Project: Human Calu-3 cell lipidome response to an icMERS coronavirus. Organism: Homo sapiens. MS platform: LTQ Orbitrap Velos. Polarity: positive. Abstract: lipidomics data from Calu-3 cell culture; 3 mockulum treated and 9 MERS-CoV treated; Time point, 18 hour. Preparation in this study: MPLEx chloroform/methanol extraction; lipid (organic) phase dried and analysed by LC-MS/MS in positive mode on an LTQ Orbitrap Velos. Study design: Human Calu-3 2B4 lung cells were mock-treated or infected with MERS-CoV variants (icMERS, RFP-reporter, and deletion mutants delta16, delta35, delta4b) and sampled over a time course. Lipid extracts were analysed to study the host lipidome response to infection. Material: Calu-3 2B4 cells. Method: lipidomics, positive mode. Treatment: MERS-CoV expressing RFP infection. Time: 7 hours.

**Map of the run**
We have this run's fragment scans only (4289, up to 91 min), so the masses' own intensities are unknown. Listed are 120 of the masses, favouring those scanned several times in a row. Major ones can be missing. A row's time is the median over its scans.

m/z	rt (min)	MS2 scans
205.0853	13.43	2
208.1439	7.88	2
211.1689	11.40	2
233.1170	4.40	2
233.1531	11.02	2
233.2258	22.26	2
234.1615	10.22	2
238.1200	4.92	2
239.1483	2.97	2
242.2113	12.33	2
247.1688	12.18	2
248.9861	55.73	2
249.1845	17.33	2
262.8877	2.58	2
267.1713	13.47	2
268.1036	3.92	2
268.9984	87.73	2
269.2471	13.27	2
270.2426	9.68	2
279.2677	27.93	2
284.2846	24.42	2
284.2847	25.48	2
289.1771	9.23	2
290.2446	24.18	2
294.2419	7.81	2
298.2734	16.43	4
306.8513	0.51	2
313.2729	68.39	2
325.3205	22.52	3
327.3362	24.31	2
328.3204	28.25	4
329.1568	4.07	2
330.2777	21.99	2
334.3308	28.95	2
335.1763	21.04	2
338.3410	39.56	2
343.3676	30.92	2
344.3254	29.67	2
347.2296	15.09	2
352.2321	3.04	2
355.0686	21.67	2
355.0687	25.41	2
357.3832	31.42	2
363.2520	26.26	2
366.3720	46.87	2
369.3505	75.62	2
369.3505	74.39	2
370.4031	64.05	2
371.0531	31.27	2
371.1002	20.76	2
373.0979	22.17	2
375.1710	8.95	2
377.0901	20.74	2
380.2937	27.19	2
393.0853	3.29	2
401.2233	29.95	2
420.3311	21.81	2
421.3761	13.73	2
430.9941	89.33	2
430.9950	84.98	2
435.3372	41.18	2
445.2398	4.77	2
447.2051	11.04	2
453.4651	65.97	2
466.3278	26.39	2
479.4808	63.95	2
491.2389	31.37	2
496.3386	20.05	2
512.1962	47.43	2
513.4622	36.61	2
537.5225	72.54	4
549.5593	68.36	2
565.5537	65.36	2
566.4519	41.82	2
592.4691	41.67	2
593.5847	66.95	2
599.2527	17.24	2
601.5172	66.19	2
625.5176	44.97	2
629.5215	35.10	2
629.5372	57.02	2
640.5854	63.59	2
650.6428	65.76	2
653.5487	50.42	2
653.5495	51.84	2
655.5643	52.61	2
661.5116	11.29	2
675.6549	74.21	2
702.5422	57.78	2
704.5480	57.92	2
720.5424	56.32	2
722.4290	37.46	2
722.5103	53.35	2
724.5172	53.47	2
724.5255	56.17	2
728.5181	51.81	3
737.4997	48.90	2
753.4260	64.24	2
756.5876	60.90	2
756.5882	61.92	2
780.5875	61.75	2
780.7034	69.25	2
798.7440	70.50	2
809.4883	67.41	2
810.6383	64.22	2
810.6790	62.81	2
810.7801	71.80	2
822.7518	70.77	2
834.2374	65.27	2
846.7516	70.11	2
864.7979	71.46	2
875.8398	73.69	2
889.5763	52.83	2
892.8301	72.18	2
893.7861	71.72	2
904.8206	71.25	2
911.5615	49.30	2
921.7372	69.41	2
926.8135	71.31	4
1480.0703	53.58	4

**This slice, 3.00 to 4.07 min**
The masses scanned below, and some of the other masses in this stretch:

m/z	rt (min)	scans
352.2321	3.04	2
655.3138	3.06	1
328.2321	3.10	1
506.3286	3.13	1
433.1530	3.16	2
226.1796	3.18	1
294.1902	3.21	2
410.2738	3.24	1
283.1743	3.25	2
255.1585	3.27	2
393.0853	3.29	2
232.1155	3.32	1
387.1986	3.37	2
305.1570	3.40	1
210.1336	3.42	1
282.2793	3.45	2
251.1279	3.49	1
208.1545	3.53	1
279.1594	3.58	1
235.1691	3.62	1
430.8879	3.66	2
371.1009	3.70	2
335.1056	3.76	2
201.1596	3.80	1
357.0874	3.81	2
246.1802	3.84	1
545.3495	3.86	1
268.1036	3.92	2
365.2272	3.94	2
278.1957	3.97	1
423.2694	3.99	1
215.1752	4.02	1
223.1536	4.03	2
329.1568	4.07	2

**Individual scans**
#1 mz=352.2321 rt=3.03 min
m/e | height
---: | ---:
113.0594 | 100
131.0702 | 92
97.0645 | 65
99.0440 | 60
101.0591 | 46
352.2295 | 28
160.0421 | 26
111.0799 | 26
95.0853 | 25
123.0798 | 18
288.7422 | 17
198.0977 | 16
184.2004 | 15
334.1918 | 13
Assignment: C16H34NO7+; most likely C16H30O7 as [M+NH4]+. No structure assigned. (p = 0.85).
Fragment ions:
- 95.0853: C7H11+
- 97.0645: C6H9O+
- 99.0440: C5H7O2+
- 101.0591: C5H9O2+
- 111.0799: C7H11O+
- 113.0594: C6H9O2+
- 123.0798: C8H11O+
- 131.0702: C6H11O3+
- 198.0977: C6H16NO6+
- 352.2295: C16H34NO7+ (precursor)

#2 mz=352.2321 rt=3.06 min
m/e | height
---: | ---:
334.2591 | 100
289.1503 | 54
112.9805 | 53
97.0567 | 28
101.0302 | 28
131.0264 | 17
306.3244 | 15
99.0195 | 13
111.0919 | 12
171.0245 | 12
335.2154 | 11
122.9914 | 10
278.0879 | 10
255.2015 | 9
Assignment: Ion formula C16H34NO7+; adduct and structure open. A better scan would help confirm this. Some main peaks are unassigned, so the spectrum may be mixed.

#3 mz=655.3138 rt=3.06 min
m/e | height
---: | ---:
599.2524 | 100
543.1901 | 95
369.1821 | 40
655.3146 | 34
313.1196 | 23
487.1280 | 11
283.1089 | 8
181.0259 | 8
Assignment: Neutral losses: C4H8 to 599.2524. Tentative formulas, best first: C40H44N2NaO5+ 0.26.

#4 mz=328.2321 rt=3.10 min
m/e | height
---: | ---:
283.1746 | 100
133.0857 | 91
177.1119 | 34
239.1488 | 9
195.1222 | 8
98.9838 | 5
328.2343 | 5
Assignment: C14H34NO7+; most likely C14H30O7 as [M+NH4]+. No structure assigned. (p = 0.81). Class: Organooxygen compounds.
Ranked candidates for C14H30O7 [M+NH4]+:
- CCOCCOCCOCCOCCOCCOCCO 0.47
- something else 0.53
Fragment ions:
- 133.0857: C6H13O3+
- 177.1119: C8H17O4+
- 195.1222: C8H19O5+
- 239.1488: C10H23O6+ (loss of C4H11NO)
- 283.1746: C12H27O7+ (loss of C2H7N)
- 328.2343: C14H34NO7+ (precursor)

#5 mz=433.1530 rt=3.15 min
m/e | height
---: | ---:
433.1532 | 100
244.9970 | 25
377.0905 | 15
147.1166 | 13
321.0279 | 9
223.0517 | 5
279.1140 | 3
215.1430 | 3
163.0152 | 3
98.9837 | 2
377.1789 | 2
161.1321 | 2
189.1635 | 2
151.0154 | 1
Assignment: Neutral losses: C4H8 to 377.0905. Low-mass fragments fit 161.1321 C12H17+, 147.1166 C11H15+. Tentative formulas, best first: C24H27NaO4P+ 0.10.

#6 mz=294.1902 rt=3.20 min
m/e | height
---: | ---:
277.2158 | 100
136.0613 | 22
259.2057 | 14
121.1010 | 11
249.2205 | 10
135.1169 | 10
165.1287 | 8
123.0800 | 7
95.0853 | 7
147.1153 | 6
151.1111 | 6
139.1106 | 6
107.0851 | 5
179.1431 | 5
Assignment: Ion formula probably C13H28NO6+. A better scan would help confirm this. Some main peaks are unassigned, so the spectrum may be mixed.

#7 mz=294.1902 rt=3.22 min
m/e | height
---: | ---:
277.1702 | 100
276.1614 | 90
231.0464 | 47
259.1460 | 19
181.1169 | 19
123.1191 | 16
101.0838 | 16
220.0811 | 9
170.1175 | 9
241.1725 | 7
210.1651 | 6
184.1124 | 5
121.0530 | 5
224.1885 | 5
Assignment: Ion formula probably C13H28NO6+. A better scan would help confirm this. Some main peaks are unassigned, so the spectrum may be mixed.

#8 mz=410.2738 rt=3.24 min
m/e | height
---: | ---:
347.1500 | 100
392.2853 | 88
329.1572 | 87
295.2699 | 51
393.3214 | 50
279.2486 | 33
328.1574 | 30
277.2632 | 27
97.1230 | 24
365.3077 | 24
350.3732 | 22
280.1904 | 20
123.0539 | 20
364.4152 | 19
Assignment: Ion formula probably C19H40NO8+. A better scan would help confirm this. Some main peaks are unassigned, so the spectrum may be mixed.

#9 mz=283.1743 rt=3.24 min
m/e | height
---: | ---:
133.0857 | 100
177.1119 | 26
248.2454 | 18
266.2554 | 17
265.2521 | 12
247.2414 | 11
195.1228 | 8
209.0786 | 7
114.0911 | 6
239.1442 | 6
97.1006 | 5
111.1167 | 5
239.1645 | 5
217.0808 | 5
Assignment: Tentatively Hexaethylene glycol, OCCOCCOCCOCCOCCOCCO (C12H26O7, [M+H]+). A better scan would help confirm this. (p = 0.52).
Ranked candidates for C12H26O7 [M+H]+:
- Hexaethylene glycol, OCCOCCOCCOCCOCCOCCO 0.52
- something else 0.48
Fragment ions:
- 97.1006: C7H13+
- 111.1167: C8H15+
- 133.0857: C6H13O3+
- 177.1119: C8H17O4+
- 195.1228: C8H19O5+ (loss of C4H8O2)

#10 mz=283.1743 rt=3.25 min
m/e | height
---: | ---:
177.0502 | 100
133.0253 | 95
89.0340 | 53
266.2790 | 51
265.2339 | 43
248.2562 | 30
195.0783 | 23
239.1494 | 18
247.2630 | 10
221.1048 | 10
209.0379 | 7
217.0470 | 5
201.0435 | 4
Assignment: Ion formula probably C12H27O7+. A better scan would help confirm this. Some main peaks are unassigned, so the spectrum may be mixed.

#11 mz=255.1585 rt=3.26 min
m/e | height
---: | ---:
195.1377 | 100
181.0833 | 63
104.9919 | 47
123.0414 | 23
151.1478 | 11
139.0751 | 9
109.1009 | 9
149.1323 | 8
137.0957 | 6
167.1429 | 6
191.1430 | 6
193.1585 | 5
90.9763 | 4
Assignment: C14H23O4+; most likely C14H22O4 as [M+H]+. No structure assigned.

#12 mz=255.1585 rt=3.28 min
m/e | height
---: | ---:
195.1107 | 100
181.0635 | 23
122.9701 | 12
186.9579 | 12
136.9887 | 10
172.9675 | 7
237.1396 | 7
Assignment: Ion formula C14H23O4+; adduct and structure open. A better scan would help confirm this. Some main peaks are unassigned, so the spectrum may be mixed.

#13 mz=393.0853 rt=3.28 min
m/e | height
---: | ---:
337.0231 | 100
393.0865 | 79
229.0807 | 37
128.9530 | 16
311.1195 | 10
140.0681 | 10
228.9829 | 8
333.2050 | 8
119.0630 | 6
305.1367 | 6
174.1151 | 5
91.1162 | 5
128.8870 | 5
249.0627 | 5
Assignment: Neutral losses: C4H8 to 337.0231. Tentative formulas, best first: C16H17N4O6S+ 0.15.

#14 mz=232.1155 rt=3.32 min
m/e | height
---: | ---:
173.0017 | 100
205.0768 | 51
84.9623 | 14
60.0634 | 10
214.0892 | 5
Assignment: Ion formula probably C8H19NNaO5+. Another ion of the same compound would help confirm this. Some main peaks are unassigned, so the spectrum may be mixed.

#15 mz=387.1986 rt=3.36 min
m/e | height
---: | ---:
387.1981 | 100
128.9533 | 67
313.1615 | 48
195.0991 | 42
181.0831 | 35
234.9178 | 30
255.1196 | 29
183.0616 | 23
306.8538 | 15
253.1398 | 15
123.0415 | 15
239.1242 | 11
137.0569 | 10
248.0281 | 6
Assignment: C17H32NaO8+; most likely C17H32O8 as [M+Na]+. No structure assigned. A better scan would help confirm this. (p = 0.78).
Fragment ions:
- 123.0415: C5H8NaO2+
- 137.0569: C6H10NaO2+
- 181.0831: C8H14NaO3+
- 183.0616: C7H12NaO4+
- 195.0991: C9H16NaO3+
- 239.1242: C11H20NaO4+
- 253.1398: C12H22NaO4+
- 255.1196: C11H20NaO5+
- 313.1615: C14H26NaO6+ (loss of C3H6O2)
- 387.1981: C17H32NaO8+ (precursor)

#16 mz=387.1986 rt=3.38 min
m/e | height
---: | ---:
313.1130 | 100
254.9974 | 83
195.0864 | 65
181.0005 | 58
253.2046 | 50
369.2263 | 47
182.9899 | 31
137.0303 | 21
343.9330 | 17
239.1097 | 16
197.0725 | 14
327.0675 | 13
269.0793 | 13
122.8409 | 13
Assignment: Ion formula probably C17H32NaO8+. A better scan would help confirm this. Some main peaks are unassigned, so the spectrum may be mixed.

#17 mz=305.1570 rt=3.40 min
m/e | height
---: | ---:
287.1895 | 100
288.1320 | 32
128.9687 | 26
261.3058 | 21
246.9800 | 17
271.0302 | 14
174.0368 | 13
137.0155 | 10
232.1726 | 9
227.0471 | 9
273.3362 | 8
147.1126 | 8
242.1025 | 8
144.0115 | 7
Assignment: Ion formula probably C12H26NaO7+. Another ion of the same compound would help confirm this.

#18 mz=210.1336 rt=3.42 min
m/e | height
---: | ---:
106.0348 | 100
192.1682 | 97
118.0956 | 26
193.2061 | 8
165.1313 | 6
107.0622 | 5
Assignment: Ion formula probably C8H20NO5+. A better scan would help confirm this. Some main peaks are unassigned, so the spectrum may be mixed.

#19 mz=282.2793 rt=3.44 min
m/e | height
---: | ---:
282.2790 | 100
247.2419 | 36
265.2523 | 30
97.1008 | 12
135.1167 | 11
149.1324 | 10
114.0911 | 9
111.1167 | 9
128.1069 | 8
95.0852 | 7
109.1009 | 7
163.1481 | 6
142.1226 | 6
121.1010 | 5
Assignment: Tentatively the lipid FA 18:1 amide (C18H35NO, [M+H]+). (p = 0.61).
Fragment ions:
- 95.0852: C7H11+
- 97.1008: C7H13+
- 109.1009: C8H13+
- 111.1167: C8H15+
- 114.0911: C6H12NO+
- 121.1010: C9H13+
- 128.1069: C7H14NO+
- 135.1167: C10H15+
- 142.1226: C8H16NO+
- 149.1324: C11H17+
- 247.2419: C18H31+ (loss of H2O + NH3)
- 265.2523: C18H33O+ (loss of NH3)
- 282.2790: C18H36NO+ (precursor)

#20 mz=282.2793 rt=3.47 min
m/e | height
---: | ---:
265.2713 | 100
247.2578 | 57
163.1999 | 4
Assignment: Ion formula C18H36NO+; adduct and structure open. A better scan would help confirm this. Some main peaks are unassigned, so the spectrum may be mixed.

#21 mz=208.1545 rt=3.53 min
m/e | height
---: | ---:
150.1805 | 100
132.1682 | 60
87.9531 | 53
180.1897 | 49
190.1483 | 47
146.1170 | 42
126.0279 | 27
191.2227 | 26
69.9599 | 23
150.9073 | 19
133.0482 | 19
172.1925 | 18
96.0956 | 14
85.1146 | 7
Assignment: Ion formula probably C9H22NO4+. A better scan would help confirm this. Some main peaks are unassigned, so the spectrum may be mixed.

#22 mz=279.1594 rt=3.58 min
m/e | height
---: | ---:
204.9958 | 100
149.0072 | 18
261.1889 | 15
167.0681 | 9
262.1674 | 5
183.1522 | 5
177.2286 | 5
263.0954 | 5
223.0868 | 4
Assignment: Ion formula probably C16H23O4+. A better scan would help confirm this. Some main peaks are unassigned, so the spectrum may be mixed.

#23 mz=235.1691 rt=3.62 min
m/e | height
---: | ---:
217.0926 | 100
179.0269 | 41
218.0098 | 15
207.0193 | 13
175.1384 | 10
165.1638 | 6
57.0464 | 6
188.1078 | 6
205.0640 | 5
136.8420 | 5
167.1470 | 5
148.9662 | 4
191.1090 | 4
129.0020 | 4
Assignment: Ion formula probably C15H23O2+. A better scan would help confirm this. Some main peaks are unassigned, so the spectrum may be mixed.

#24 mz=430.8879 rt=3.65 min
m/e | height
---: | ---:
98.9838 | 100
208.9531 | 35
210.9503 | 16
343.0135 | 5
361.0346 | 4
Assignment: Likely inorganic or metal-containing ion. (p = 0.80)

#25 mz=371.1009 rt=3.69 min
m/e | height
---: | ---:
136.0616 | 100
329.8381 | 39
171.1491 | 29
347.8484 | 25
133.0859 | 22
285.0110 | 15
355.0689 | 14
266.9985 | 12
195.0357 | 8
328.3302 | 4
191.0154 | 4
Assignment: Likely siloxane background ion. A better scan would help confirm this. (p = 0.93)

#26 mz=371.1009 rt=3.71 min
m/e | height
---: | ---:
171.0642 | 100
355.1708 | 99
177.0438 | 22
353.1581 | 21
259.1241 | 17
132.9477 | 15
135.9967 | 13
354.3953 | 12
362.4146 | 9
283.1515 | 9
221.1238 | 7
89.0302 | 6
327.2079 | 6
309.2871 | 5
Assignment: Likely siloxane background ion. A better scan would help confirm this. (p = 0.93)

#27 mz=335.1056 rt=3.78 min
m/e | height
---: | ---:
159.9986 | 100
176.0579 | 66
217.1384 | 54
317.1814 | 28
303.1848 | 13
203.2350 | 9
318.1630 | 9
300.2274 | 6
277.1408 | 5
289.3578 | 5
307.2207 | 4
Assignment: Ion formula C16H19N2O4S+; adduct and structure open. A better scan would help confirm this.

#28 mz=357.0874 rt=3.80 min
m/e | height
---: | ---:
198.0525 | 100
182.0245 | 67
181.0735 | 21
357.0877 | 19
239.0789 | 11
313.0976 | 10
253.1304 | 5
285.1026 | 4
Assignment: [M+Na]+ of C16H18N2O4S; probably Penicillin G, CC1(C)SC2C(NC(=O)Cc3ccccc3)C(=O)N2C1C(=O)O or a near isomer. (p = 0.89). Class: Peptidomimetics.
Fragment ions:
- 181.0735: C10H10N2Na+
- 182.0245: C6H9NNaO2S+
- 198.0525: C10H9NNaO2+
- 239.0789: C12H12N2NaO2+
- 253.1304: C14H18N2NaO+
- 285.1026: C14H18N2NaOS+ (loss of C2O3)
- 313.0976: C15H18N2NaO2S+ (loss of CO2)
- 357.0877: C16H18N2NaO4S+ (precursor)

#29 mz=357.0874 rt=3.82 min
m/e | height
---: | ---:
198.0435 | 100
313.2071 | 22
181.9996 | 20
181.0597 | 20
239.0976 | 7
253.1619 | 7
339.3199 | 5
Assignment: [M+Na]+ of C16H18N2O4S; probably Penicillin G, CC1(C)SC2C(NC(=O)Cc3ccccc3)C(=O)N2C1C(=O)O or a near isomer. (p = 0.83). Class: Peptidomimetics. A better scan would help confirm this.
Fragment ions:
- 181.0597: C8H9N2O3+

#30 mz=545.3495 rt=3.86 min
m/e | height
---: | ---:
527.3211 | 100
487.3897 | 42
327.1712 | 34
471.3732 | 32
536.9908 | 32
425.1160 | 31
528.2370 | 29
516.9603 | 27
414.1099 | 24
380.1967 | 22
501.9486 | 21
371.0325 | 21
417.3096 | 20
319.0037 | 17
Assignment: Ion formula probably C31H50N2O4P+. Another ion of the same compound would help confirm this.

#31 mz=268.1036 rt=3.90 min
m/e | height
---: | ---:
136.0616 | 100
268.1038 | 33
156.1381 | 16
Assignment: [M+H]+ of C10H13N5O4; a weak lead is Adenosine, Nc1ncnc2c1ncn2C1OC(CO)C(O)C1O or something close to it. (p = 0.64). Class: Purine nucleosides.
Ranked candidates for C10H13N5O4 [M+H]+:
- Adenosine, Nc1ncnc2c1ncn2C1OC(CO)C(O)C1O 0.49
- something else 0.51
Fragment ions:
- 136.0616: C5H6N5+
- 268.1038: C10H14N5O4+ (precursor)

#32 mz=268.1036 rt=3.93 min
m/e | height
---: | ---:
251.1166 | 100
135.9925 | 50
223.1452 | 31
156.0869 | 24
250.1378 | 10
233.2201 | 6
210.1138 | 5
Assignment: Ion formula C10H14N5O4+; adduct and structure open. A better scan would help confirm this. Some main peaks are unassigned, so the spectrum may be mixed.

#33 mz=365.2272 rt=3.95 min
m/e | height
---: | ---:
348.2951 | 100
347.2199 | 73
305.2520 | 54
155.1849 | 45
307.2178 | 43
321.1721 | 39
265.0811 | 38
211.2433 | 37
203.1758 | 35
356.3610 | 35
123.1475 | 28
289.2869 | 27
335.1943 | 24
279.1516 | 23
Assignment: Neutral losses: C6H10O5 to 203.1758.

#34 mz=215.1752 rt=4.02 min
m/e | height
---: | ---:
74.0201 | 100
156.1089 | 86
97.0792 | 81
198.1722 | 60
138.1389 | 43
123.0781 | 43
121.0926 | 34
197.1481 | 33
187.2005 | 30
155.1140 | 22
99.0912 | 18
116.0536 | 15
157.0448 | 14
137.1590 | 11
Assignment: Ion formula C11H23N2O2+; adduct and structure open. A better scan would help confirm this. Some main peaks are unassigned, so the spectrum may be mixed.

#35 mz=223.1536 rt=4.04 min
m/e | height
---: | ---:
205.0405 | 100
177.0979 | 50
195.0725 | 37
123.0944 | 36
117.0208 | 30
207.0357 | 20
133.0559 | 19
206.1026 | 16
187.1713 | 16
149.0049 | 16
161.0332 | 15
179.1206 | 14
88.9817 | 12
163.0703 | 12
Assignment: Ion formula C10H23O5+; adduct and structure open. A better scan would help confirm this. Some main peaks are unassigned, so the spectrum may be mixed.

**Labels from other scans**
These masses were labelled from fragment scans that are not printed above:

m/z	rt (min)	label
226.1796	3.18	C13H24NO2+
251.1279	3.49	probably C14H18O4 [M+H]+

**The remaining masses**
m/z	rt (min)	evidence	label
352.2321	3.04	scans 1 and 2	probably C16H30O7 [M+NH4]+
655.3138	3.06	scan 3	not assigned
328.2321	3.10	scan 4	probably C14H30O7 [M+NH4]+
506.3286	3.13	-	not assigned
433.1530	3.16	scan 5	not assigned
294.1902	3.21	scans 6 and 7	tentatively C13H28NO6+ (the spectrum may be mixed)
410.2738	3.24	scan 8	tentatively C19H40NO8+ (the spectrum may be mixed)
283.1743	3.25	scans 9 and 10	tentatively Hexaethylene glycol, C12H26O7 [M+H]+, usually a lab contaminant
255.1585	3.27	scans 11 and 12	probably C14H22O4 [M+H]+
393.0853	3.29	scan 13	not assigned
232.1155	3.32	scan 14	tentatively C8H19NNaO5+ (the spectrum may be mixed)
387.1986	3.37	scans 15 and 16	probably C17H32O8 [M+Na]+
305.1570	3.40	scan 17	tentatively C12H26NaO7+
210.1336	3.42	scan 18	tentatively C8H20NO5+ (the spectrum may be mixed)
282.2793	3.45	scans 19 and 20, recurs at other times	tentatively FA 18:1 amide, C18H35NO [M+H]+, usually a lab contaminant (perhaps background, or a peak's tail)
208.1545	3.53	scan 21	tentatively C9H22NO4+ (the spectrum may be mixed)
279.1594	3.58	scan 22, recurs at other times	tentatively C16H23O4+ (the spectrum may be mixed) (perhaps background, or a peak's tail)
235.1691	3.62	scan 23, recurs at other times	tentatively C15H23O2+ (the spectrum may be mixed) (perhaps background, or a peak's tail)
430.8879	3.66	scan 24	probably an inorganic or metal-containing ion
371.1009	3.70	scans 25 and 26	probably a siloxane background ion
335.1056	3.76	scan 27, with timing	probably [M+H]+ of the molecule that gives 357.0874 (likely Penicillin G or an isomer)
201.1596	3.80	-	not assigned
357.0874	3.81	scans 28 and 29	likely Penicillin G or an isomer, C16H18N2O4S [M+Na]+
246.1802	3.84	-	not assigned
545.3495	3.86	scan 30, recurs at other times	tentatively C31H50N2O4P+ (perhaps background, or a peak's tail)
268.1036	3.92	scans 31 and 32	tentatively Adenosine or an isomer, C10H13N5O4 [M+H]+
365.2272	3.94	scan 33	not assigned
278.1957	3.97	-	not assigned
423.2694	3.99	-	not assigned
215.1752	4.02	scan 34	probably C11H23N2O2+ (the spectrum may be mixed)
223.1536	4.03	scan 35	probably C10H23O5+ (the spectrum may be mixed)
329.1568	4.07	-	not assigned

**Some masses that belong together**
- At 3.81 min, 2 masses probably come from one molecule, likely Penicillin G or an isomer (C16H18N2O4S): 357.0874 [M+Na]+ and 335.1056 [M+H]+.